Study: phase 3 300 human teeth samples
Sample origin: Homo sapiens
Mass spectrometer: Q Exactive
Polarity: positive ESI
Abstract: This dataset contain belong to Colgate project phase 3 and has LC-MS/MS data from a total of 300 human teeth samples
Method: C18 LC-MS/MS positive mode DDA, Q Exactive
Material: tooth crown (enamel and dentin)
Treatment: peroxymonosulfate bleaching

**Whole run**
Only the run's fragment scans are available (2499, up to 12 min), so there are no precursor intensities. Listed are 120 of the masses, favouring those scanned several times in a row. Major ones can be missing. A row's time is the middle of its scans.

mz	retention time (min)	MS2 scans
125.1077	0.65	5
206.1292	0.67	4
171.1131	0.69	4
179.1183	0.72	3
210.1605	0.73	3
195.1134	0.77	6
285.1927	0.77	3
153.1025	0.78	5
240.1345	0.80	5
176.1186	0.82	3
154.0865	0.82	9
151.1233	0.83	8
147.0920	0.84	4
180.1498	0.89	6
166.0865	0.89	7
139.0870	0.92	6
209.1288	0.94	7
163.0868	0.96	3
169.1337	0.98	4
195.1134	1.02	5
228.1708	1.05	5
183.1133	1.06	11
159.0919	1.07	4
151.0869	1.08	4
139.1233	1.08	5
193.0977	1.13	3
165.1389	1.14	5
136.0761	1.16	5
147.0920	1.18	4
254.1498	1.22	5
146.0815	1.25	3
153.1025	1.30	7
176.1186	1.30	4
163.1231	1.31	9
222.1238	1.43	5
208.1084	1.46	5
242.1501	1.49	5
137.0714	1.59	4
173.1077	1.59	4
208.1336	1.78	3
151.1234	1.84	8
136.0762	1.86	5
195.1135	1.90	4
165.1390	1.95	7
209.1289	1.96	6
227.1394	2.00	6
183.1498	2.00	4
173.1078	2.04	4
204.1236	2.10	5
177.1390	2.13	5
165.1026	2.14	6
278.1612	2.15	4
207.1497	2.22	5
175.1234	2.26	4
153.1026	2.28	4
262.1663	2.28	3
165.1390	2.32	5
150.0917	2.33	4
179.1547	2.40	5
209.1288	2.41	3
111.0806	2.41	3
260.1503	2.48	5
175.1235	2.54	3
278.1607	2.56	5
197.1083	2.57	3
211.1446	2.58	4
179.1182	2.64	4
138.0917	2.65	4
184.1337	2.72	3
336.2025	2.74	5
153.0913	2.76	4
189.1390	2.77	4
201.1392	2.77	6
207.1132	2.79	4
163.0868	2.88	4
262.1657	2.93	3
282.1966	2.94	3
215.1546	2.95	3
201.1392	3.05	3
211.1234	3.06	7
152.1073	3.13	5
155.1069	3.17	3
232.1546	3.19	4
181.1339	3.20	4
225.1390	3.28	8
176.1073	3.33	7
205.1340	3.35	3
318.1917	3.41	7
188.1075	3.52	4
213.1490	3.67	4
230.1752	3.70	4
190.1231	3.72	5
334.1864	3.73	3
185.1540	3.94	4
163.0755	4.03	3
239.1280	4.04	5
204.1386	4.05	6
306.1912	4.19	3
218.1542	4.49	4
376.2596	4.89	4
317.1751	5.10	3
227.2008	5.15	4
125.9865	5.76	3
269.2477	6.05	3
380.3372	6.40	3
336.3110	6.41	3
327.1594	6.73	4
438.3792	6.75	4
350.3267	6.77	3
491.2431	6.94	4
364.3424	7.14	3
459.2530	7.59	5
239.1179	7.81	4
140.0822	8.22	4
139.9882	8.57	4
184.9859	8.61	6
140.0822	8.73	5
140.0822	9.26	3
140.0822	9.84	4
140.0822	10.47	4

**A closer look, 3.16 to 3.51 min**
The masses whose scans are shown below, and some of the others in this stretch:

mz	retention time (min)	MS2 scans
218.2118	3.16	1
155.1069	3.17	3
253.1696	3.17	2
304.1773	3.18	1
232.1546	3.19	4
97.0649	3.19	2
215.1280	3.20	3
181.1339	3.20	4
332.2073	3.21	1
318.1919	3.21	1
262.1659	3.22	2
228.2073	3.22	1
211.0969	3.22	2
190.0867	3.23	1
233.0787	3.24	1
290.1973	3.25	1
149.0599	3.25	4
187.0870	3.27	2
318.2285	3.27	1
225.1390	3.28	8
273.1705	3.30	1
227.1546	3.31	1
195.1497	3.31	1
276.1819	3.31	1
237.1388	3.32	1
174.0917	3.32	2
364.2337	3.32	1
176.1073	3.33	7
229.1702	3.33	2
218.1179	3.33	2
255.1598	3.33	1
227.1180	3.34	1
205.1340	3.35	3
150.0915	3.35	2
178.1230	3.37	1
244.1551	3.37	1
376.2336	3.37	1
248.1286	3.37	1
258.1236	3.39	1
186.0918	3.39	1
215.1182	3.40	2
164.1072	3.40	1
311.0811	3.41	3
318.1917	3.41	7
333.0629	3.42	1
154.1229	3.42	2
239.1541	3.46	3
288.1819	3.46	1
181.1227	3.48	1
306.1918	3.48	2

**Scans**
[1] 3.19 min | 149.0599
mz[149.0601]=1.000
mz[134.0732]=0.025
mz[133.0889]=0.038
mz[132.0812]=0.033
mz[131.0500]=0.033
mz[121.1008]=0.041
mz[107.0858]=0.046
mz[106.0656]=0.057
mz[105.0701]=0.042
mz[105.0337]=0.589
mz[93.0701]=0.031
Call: The ion is C9H9O2+. Possibly formed in the source. (p = 1.00).
Fragment ions:
  93.0701: C7H9+ (loss of C2O2)
  105.0337: C7H5O+ (loss of C2H4O)
  105.0701: C8H9+ (loss of CO2)
  131.0500: C9H7O+ (loss of H2O)
  149.0601: C9H9O2+ precursor

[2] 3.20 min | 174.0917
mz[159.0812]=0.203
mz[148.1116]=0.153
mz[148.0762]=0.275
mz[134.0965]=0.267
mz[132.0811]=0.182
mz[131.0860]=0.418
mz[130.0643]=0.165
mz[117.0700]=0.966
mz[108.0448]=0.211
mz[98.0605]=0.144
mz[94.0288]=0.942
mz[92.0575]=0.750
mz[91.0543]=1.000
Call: The ion is C11H12NO+. (p = 0.98).
Fragment ions:
  91.0543: C7H7+ (loss of C4H5NO)
  94.0288: C5H4NO+ (loss of C6H8)
  98.0605: C5H8NO+ (loss of C6H4)
  108.0448: C6H6NO+ (loss of C5H6)
  117.0700: C9H9+ (loss of C2H3NO)
  131.0860: C10H11+ (loss of HNCO)
  132.0811: C9H10N+ (loss of C2H2O)
  148.0762: C9H10NO+ (loss of C2H2)

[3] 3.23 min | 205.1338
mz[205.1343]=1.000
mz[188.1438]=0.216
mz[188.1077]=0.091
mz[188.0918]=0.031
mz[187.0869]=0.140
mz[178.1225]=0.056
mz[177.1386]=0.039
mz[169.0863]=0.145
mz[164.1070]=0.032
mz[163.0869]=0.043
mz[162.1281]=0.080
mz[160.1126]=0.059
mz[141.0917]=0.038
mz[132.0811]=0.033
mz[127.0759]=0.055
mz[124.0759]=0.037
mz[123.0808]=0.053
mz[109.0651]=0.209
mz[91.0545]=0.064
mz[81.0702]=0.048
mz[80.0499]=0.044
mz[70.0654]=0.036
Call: The ion is C12H17N2O+. (p = 0.93).
Fragment ions:
  70.0654: C4H8N+
  80.0499: C5H6N+
  81.0702: C6H9+
  91.0545: C7H7+
  109.0651: C7H9O+ (loss of C5H8N2)
  123.0808: C8H11O+ (loss of C4H6N2)
  124.0759: C7H10NO+ (loss of C5H7N)
  132.0811: C9H10N+ (loss of C3H7NO)
  160.1126: C11H14N+ (loss of CH3NO)
  162.1281: C11H16N+ (loss of HNCO)
  163.0869: C9H11N2O+ (loss of C3H6)
  164.1070: C10H14NO+ (loss of C2H3N)
  177.1386: C11H17N2+ (loss of CO)
  178.1225: C11H16NO+ (loss of HCN)
  188.1077: C12H14NO+ (loss of NH3)
  205.1343: C12H17N2O+ precursor

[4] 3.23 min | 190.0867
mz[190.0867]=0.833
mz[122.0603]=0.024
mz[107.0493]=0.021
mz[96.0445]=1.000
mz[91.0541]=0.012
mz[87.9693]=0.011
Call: The ion is C11H12NO2+. (p = 0.97).
Fragment ions:
  96.0445: C5H6NO+ (loss of C6H6O)
  190.0867: C11H12NO2+ precursor

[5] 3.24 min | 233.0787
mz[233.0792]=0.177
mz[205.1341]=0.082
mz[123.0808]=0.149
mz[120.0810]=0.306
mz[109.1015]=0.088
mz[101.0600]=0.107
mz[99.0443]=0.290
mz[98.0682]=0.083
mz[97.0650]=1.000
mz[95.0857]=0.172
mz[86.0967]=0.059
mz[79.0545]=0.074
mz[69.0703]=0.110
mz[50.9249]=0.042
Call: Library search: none. Tentative formulas, best first: C9H17N2OS2+ 0.11. Small ions: 123.0808 C8H11O+, 109.1015 C8H13+, 101.0600 C5H9O2+, 99.0443 C5H7O2+, 97.0650 C6H9O+, 95.0857 C7H11+, 86.0967 C5H12N+, 79.0545 C6H7+, 69.0703 C5H9+.

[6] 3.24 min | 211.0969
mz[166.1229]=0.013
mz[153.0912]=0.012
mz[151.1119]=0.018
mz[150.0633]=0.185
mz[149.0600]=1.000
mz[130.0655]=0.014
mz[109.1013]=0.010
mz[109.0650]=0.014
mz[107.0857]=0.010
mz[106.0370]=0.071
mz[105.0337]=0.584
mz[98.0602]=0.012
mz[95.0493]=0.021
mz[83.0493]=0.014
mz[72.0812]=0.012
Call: Likely 2-(2-Hydroxyethoxy)ethyl benzoate, O=C(OCCOCCO)c1ccccc1 (C11H14O4, [M+H]+). (p = 0.76).
Fragment ions:
  105.0337: C7H5O+ benzoyl
  149.0600: C9H9O2+ (*CCOC(=O)c1ccccc1)
Chance of each structure for C11H14O4 [M+H]+:
  2-(2-Hydroxyethoxy)ethyl benzoate, O=C(OCCOCCO)c1ccccc1 76%
  none of these 24%

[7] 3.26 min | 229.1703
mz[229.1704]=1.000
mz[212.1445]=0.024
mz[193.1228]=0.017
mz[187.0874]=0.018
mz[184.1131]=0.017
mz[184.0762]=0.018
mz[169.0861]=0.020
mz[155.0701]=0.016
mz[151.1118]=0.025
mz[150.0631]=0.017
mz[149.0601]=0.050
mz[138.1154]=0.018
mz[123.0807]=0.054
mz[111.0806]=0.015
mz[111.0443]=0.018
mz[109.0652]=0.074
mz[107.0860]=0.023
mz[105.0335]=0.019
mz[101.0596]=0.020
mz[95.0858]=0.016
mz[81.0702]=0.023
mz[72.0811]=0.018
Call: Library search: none. No formula scored well. Neutral losses: NH3 to 212.1445, C2H7N to 184.1131. Small ions: 107.0860 C8H11+, 95.0858 C7H11+, 81.0702 C6H9+, 72.0811 C4H10N+.

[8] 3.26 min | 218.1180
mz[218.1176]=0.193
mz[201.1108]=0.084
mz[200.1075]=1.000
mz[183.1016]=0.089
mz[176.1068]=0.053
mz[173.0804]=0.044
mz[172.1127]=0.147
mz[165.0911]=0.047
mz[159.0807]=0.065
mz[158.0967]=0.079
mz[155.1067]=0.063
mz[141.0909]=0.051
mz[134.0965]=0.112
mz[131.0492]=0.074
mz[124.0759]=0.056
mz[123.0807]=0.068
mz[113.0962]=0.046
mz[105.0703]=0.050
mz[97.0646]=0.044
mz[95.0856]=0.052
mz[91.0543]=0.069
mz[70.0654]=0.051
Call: The ion is C13H16NO2+. (p = 1.00).
Fragment ions:
  70.0654: C4H8N+
  91.0543: C7H7+
  95.0856: C7H11+
  97.0646: C6H9O+
  105.0703: C8H9+
  113.0962: C7H13O+
  123.0807: C8H11O+ (loss of C5H5NO)
  124.0759: C7H10NO+ (loss of C6H6O)
  131.0492: C9H7O+ (loss of C4H9NO)
  134.0965: C9H12N+ (loss of C4H4O2)
  141.0909: C8H13O2+ (loss of C5H3N)
  158.0967: C11H12N+ (loss of C2H4O2)
  159.0807: C11H11O+ (loss of C2H5NO)
  165.0911: C10H13O2+ (loss of C3H3N)
  172.1127: C12H14N+ (loss of CH2O2)
  176.1068: C11H14NO+ (loss of C2H2O)
  200.1075: C13H14NO+ (loss of H2O)
  218.1176: C13H16NO2+ precursor

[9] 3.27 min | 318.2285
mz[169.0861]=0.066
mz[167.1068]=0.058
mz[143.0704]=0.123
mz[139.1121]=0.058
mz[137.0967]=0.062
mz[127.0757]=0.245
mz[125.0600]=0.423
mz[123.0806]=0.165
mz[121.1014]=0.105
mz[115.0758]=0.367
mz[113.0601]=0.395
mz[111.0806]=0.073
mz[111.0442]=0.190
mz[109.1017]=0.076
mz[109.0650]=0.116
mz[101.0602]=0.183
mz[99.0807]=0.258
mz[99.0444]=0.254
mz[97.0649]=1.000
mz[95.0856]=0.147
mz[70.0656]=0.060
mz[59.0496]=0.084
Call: Likely formula C16H28O5 ([M+NH4]+, ion C16H32NO5+). (p = 0.88).
Fragment ions:
  59.0496: C3H7O+
  95.0856: C7H11+
  97.0649: C6H9O+
  99.0444: C5H7O2+
  99.0807: C6H11O+
  101.0602: C5H9O2+
  109.0650: C7H9O+
  109.1017: C8H13+
  111.0442: C6H7O2+
  111.0806: C7H11O+
  113.0601: C6H9O2+
  115.0758: C6H11O2+
  121.1014: C9H13+
  123.0806: C8H11O+
  125.0600: C7H9O2+
  127.0757: C7H11O2+
  137.0967: C9H13O+
  139.1121: C9H15O+
  143.0704: C7H11O3+
  167.1068: C10H15O2+
  169.0861: C9H13O3+

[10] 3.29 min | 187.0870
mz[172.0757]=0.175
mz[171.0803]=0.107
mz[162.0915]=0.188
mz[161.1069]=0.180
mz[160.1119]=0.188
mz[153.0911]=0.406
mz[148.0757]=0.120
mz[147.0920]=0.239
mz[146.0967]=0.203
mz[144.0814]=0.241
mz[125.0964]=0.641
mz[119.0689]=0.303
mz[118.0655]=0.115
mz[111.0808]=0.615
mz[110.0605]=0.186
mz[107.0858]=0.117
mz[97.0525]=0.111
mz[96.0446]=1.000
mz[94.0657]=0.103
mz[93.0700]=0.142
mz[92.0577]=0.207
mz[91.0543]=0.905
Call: Tentative composition C11H11N2O+. This scan alone may not settle the call.

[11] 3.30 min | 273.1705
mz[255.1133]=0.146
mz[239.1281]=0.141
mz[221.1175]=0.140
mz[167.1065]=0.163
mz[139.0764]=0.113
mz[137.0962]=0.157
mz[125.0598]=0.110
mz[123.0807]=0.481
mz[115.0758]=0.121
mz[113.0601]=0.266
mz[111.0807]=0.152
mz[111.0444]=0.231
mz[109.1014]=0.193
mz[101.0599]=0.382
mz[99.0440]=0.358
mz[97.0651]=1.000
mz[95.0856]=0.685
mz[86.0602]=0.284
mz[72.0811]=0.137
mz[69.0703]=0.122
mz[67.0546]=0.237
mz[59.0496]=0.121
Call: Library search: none. No formula scored well. Small ions: 137.0962 C9H13O+, 125.0598 C7H9O2+, 123.0807 C8H11O+, 115.0758 C6H11O2+, 113.0601 C6H9O2+, 111.0807 C7H11O+, 111.0444 C6H7O2+, 109.1014 C8H13+, 101.0599 C5H9O2+, 99.0440 C5H7O2+, 97.0651 C6H9O+, 95.0856 C7H11+, 86.0602 C4H8NO+, 72.0811 C4H10N+, 69.0703 C5H9+, 67.0546 C5H7+, 59.0496 C3H7O+.

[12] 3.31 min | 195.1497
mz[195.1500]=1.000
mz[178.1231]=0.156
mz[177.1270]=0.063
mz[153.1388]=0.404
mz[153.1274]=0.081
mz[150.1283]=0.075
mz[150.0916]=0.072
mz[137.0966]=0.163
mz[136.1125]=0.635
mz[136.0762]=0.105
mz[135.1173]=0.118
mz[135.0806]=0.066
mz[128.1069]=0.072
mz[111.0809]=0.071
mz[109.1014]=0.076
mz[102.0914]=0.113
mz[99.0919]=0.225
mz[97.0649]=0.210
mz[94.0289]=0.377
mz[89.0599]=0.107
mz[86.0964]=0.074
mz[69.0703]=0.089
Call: Tentative composition C11H19N2O+. (p = 0.88).
Fragment ions:
  69.0703: C5H9+
  86.0964: C5H12N+
  94.0289: C5H4NO+
  97.0649: C6H9O+ (loss of C5H10N2)
  99.0919: C5H11N2+ (loss of C6H8O)
  102.0914: C5H12NO+ (loss of C6H7N)
  109.1014: C8H13+ (loss of C3H6N2O)
  111.0809: C7H11O+ (loss of C4H8N2)
  128.1069: C7H14NO+ (loss of C4H5N)
  135.0806: C9H11O+ (loss of C2H8N2)
  135.1173: C10H15+ (loss of CH4N2O)
  136.0762: C8H10NO+ (loss of C3H9N)
  136.1125: C9H14N+ (loss of C2H5NO)
  137.0966: C9H13O+ (loss of C2H6N2)
  150.0916: C9H12NO+ (loss of C2H7N)
  150.1283: C10H16N+ (loss of CH3NO)
  153.1274: C10H17O+ (loss of CH2N2)
  153.1388: C9H17N2+ (loss of C2H2O)
  178.1231: C11H16NO+ (loss of NH3)
  195.1500: C11H19N2O+ precursor

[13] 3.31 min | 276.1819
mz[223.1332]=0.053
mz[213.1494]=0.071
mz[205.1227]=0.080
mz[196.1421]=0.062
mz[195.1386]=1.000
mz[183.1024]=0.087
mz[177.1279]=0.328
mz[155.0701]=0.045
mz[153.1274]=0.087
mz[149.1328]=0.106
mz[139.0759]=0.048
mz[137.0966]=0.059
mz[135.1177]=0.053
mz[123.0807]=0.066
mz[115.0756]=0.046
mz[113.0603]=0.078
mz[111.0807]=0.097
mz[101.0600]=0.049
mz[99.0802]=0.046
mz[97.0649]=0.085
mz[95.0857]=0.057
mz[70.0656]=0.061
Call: Likely formula C13H22O5 ([M+NH4]+, ion C13H26NO5+). (p = 0.95).
Fragment ions:
  95.0857: C7H11+
  97.0649: C6H9O+
  99.0802: C6H11O+
  101.0600: C5H9O2+
  111.0807: C7H11O+
  113.0603: C6H9O2+
  115.0756: C6H11O2+
  123.0807: C8H11O+
  135.1177: C10H15+
  137.0966: C9H13O+
  139.0759: C8H11O2+
  149.1328: C11H17+
  153.1274: C10H17O+
  177.1279: C12H17O+
  183.1024: C10H15O3+
  195.1386: C12H19O2+
  205.1227: C13H17O2+
  213.1494: C12H21O3+ (loss of CH5NO2)
  223.1332: C13H19O3+ (loss of 2 H2O + NH3)

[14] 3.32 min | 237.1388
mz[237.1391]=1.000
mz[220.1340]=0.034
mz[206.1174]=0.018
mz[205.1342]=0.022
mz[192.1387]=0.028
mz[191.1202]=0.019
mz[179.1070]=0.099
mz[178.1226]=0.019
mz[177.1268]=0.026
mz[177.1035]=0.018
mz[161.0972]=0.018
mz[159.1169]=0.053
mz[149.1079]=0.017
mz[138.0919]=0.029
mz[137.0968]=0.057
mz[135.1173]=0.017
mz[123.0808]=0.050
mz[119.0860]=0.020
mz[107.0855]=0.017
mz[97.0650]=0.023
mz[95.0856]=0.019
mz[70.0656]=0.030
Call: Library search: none. No formula scored well. Small ions: 159.1169 C12H15+, 107.0855 C8H11+, 95.0856 C7H11+, 70.0656 C4H8N+. Commonly read as 70.0656 (proline immonium), though other structures fit.

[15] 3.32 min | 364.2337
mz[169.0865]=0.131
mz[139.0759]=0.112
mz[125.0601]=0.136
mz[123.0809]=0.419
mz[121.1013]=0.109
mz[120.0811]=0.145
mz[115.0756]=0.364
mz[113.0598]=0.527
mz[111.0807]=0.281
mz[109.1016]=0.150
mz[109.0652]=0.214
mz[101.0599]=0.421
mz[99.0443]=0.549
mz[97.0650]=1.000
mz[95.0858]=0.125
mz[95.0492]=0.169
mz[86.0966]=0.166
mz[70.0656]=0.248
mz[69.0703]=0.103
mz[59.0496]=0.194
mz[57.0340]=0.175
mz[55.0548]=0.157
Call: The ion is C17H34NO7+. (p = 0.99).
Fragment ions:
  55.0548: C4H7+
  57.0340: C3H5O+
  59.0496: C3H7O+
  69.0703: C5H9+
  95.0492: C6H7O+
  95.0858: C7H11+
  97.0650: C6H9O+
  99.0443: C5H7O2+
  101.0599: C5H9O2+
  109.0652: C7H9O+
  109.1016: C8H13+
  111.0807: C7H11O+
  113.0598: C6H9O2+
  115.0756: C6H11O2+
  121.1013: C9H13+
  123.0809: C8H11O+
  125.0601: C7H9O2+
  139.0759: C8H11O2+
  169.0865: C9H13O3+

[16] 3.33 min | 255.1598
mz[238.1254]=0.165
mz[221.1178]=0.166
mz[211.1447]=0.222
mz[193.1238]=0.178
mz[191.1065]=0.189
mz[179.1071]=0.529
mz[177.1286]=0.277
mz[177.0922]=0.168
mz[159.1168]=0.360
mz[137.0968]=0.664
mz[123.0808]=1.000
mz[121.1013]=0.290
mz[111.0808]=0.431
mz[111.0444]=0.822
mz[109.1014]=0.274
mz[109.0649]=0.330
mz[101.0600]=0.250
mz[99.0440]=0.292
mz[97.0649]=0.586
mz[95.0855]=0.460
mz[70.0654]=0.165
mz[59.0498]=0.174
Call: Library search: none. No formula scored well. Neutral losses: C6H10O4 to 109.1014. Small ions: 137.0968 C9H13O+, 123.0808 C8H11O+, 121.1013 C9H13+, 111.0808 C7H11O+, 111.0444 C6H7O2+, 109.1014 C8H13+, 109.0649 C7H9O+, 101.0600 C5H9O2+, 99.0440 C5H7O2+, 97.0649 C6H9O+, 95.0855 C7H11+, 70.0654 C4H8N+, 59.0498 C3H7O+. Commonly read as 70.0654 (proline immonium), though other structures fit.

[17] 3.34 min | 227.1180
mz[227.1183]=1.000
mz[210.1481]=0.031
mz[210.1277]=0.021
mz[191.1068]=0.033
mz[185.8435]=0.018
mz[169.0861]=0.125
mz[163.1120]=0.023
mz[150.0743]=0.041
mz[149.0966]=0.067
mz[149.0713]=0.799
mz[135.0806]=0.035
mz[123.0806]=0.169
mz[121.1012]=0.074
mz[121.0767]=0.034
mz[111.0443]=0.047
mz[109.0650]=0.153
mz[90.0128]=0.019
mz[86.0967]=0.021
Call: The ion is C14H15N2O+. (p = 0.92).
Fragment ions:
  109.0650: C7H9O+
  121.0767: C7H9N2+
  123.0806: C8H11O+
  135.0806: C9H11O+ (loss of C5H4N2)
  149.0713: C8H9N2O+ (loss of C6H6)
  149.0966: C10H13O+ (loss of C4H2N2)
  227.1183: C14H15N2O+ precursor

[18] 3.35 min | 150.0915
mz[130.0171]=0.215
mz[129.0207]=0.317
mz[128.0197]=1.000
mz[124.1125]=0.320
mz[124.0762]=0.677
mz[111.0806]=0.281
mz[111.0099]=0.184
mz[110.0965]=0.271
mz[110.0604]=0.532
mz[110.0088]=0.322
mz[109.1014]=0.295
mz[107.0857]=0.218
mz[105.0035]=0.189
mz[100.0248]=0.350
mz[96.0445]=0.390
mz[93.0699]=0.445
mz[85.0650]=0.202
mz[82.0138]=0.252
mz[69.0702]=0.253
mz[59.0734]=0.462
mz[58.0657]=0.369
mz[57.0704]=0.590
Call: The ion is C9H12NO+. (p = 0.93).
Fragment ions:
  57.0704: C4H9+ (loss of C5H3NO)
  58.0657: C3H8N+ (loss of C6H4O)
  69.0702: C5H9+ (loss of C4H3NO)
  85.0650: C5H9O+ (loss of C4H3N)
  93.0699: C7H9+ (loss of C2H3NO)
  96.0445: C5H6NO+ (loss of C4H6)
  107.0857: C8H11+ (loss of HNCO)
  110.0604: C6H8NO+ (loss of C3H4)
  111.0806: C7H11O+ (loss of C2HN)
  124.0762: C7H10NO+ (loss of C2H2)

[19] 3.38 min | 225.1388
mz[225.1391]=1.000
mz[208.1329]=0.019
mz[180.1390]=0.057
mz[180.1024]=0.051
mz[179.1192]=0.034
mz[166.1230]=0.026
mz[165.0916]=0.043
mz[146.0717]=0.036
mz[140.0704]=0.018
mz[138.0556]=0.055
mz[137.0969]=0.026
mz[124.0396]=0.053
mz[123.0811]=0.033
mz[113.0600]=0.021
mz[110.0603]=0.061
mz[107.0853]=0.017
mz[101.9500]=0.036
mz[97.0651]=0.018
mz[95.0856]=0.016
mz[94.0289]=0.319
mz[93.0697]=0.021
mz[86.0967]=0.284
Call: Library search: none. No formula scored well. Small ions: 107.0853 C8H11+, 93.0697 C7H9+, 86.0967 C5H12N+. Commonly read as 86.0967 (leucine or isoleucine immonium), though other structures fit.

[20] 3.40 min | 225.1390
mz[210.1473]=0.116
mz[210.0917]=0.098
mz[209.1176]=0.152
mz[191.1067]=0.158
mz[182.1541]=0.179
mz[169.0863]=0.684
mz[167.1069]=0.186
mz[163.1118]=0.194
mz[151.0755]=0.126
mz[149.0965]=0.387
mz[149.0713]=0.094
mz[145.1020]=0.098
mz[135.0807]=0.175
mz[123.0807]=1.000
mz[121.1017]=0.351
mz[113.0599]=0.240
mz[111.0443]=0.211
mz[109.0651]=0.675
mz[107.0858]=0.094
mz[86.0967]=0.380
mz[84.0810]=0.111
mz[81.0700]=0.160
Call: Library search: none. No formula scored well. Small ions: 145.1020 C11H13+, 121.1017 C9H13+, 107.0858 C8H11+, 86.0967 C5H12N+, 81.0700 C6H9+. Commonly read as 86.0967 (leucine or isoleucine immonium), though other structures fit.

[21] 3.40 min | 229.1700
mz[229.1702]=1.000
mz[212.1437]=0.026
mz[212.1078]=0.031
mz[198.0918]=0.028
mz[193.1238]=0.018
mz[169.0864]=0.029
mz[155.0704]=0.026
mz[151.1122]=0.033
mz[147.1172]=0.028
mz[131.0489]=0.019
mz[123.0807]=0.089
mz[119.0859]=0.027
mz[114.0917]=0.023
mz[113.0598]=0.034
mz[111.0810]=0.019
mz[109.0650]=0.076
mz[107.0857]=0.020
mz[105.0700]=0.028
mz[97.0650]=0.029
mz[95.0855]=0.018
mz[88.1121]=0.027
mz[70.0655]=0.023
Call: Tentative composition C15H21N2+.

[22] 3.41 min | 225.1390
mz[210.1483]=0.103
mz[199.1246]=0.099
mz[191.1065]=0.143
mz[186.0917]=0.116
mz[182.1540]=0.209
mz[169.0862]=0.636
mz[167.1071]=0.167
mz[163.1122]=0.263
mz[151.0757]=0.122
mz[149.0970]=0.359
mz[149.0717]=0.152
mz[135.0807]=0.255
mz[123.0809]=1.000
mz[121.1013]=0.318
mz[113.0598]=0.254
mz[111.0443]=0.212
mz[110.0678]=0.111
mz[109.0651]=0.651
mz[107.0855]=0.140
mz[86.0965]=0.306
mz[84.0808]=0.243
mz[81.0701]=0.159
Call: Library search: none. No formula scored well. Small ions: 121.1013 C9H13+, 107.0855 C8H11+, 86.0965 C5H12N+, 81.0701 C6H9+. Commonly read as 86.0965 (leucine or isoleucine immonium), though other structures fit.

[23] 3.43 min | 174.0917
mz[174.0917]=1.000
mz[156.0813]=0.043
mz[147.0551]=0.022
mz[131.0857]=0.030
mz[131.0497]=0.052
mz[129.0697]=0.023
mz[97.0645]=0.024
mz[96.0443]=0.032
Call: Likely formula C11H11NO ([M+H]+, ion C11H12NO+). (p = 0.77).
Fragment ions:
  96.0443: C5H6NO+ (loss of C6H6)
  97.0645: C6H9O+ (loss of C5H3N)
  129.0697: C10H9+ (loss of CH3NO)
  131.0497: C9H7O+ (loss of C2H5N)
  131.0857: C10H11+ (loss of HNCO)
  156.0813: C11H10N+ (loss of H2O)
  174.0917: C11H12NO+ precursor
Chance of each structure for C11H11NO [M+H]+:
  1,3,3a,5a-tetrahydroindeno[1,7a-b]pyrrol-2-one, O=C1CC23C=CC=CC2C=CC3N1 39%
  4-phenyl-2-azabicyclo[2.1.1]hexan-3-one, O=C1NC2CC1(c1ccccc1)C2 4%
  none of these 57%

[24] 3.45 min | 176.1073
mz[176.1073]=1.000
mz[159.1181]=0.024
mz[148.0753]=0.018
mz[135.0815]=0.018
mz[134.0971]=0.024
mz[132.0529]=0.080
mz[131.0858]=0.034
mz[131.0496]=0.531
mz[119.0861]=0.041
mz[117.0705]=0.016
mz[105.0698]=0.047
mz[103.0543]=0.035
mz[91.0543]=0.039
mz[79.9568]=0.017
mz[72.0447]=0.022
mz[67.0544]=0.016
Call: The ion is C11H14NO+. (p = 1.00).
Fragment ions:
  72.0447: C3H6NO+
  91.0543: C7H7+ (loss of C4H7NO)
  103.0543: C8H7+ (loss of C3H7NO)
  105.0698: C8H9+ (loss of C3H5NO)
  119.0861: C9H11+ (loss of C2H3NO)
  131.0496: C9H7O+ (loss of C2H7N)
  131.0858: C10H11+ (loss of CH3NO)
  134.0971: C9H12N+ (loss of C2H2O)
  176.1073: C11H14NO+ precursor

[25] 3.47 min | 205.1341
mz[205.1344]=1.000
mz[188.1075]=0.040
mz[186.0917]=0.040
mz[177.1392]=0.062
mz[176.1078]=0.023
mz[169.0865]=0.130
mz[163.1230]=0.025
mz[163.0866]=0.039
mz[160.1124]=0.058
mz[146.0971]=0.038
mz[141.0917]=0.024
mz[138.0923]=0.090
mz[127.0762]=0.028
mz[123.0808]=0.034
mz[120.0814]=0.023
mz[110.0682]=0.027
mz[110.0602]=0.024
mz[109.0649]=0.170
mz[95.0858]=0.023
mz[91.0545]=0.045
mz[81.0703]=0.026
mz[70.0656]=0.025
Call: The ion is C12H17N2O+. (p = 0.97).
Fragment ions:
  70.0656: C4H8N+
  81.0703: C6H9+
  91.0545: C7H7+
  95.0858: C7H11+
  109.0649: C7H9O+ (loss of C5H8N2)
  110.0602: C6H8NO+ (loss of C6H9N)
  120.0814: C8H10N+ (loss of C4H7NO)
  123.0808: C8H11O+ (loss of C4H6N2)
  138.0923: C8H12NO+ (loss of C4H5N)
  146.0971: C10H12N+ (loss of C2H5NO)
  160.1124: C11H14N+ (loss of CH3NO)
  163.0866: C9H11N2O+ (loss of C3H6)
  163.1230: C10H15N2+ (loss of C2H2O)
  176.1078: C11H14NO+ (loss of CH3N)
  177.1392: C11H17N2+ (loss of CO)
  188.1075: C12H14NO+ (loss of NH3)
  205.1344: C12H17N2O+ precursor

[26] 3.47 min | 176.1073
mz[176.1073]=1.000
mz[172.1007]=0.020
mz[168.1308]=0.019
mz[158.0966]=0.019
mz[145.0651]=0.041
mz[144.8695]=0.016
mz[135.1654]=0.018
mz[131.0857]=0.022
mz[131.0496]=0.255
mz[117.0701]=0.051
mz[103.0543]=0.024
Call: The ion is C11H14NO+. (p = 1.00).
Fragment ions:
  103.0543: C8H7+ (loss of C3H7NO)
  117.0701: C9H9+ (loss of C2H5NO)
  131.0496: C9H7O+ (loss of C2H7N)
  131.0857: C10H11+ (loss of CH3NO)
  145.0651: C10H9O+ (loss of CH5N)
  158.0966: C11H12N+ (loss of H2O)
  176.1073: C11H14NO+ precursor

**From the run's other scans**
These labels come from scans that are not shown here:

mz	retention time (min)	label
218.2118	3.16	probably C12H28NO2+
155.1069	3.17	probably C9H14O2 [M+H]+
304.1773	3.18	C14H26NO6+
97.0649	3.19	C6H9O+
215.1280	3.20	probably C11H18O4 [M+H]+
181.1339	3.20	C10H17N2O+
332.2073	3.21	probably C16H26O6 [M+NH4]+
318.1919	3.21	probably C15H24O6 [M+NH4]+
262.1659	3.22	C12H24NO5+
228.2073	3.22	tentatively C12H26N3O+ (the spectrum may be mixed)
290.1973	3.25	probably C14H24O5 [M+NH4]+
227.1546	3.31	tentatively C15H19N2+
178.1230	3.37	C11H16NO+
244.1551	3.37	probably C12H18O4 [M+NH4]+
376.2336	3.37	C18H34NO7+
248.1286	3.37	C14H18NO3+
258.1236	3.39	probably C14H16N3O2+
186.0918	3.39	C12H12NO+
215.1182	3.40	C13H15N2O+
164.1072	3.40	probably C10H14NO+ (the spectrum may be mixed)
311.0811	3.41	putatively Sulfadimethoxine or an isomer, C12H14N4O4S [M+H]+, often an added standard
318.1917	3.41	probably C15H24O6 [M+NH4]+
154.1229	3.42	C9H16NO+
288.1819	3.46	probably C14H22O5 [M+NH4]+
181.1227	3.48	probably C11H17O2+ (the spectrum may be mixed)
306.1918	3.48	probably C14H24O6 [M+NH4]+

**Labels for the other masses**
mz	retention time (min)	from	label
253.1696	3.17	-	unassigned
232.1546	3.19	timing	probably [M+NH4]+ of the molecule that gives 215.1280 (C11H18O4)
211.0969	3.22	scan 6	likely 2-(2-Hydroxyethoxy)ethyl benzoate, C11H14O4 [M+H]+, usually a lab contaminant
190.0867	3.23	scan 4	C11H12NO2+
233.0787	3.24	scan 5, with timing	probably [M+Na]+ of the molecule that gives 211.0969 (likely 2-(2-Hydroxyethoxy)ethyl benzoate), usually a lab contaminant
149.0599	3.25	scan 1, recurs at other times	C9H9O2+ (perhaps background, or a peak's tail)
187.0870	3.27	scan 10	tentatively C11H11N2O+
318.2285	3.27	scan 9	probably C16H28O5 [M+NH4]+
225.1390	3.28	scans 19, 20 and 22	unassigned
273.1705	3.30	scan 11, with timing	probably [M+H]+ of the molecule that gives 290.1973 (C14H24O5)
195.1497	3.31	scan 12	tentatively C11H19N2O+
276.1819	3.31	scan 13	probably C13H22O5 [M+NH4]+
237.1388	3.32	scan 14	unassigned
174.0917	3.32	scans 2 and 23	probably C11H11NO [M+H]+
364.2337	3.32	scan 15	C17H34NO7+
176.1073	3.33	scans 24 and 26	C11H14NO+
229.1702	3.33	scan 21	tentatively C15H21N2+
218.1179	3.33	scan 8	C13H16NO2+
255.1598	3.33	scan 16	unassigned
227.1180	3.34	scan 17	C14H15N2O+
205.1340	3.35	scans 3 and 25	C12H17N2O+
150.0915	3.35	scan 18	C9H12NO+
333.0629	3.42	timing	probably [M+Na]+ of the molecule that gives 311.0811 (putatively Sulfadimethoxine or an isomer), often an added standard
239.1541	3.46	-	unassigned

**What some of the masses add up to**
- At 3.20 min, 2 masses probably come from one molecule, C11H18O4: 215.1280 [M+H]+ and 232.1546 [M+NH4]+.
- At 3.22 min, 2 masses probably come from one molecule, likely 2-(2-Hydroxyethoxy)ethyl benzoate (C11H14O4), usually a lab contaminant: 211.0969 [M+H]+ and 233.0787 [M+Na]+.
- At 3.25 min, 2 masses probably come from one molecule, C14H24O5: 290.1973 [M+NH4]+ and 273.1705 [M+H]+.
- At 3.41 min, 2 masses probably come from one molecule, putatively Sulfadimethoxine or an isomer (C12H14N4O4S), often an added standard: 311.0811 [M+H]+ and 333.0629 [M+Na]+.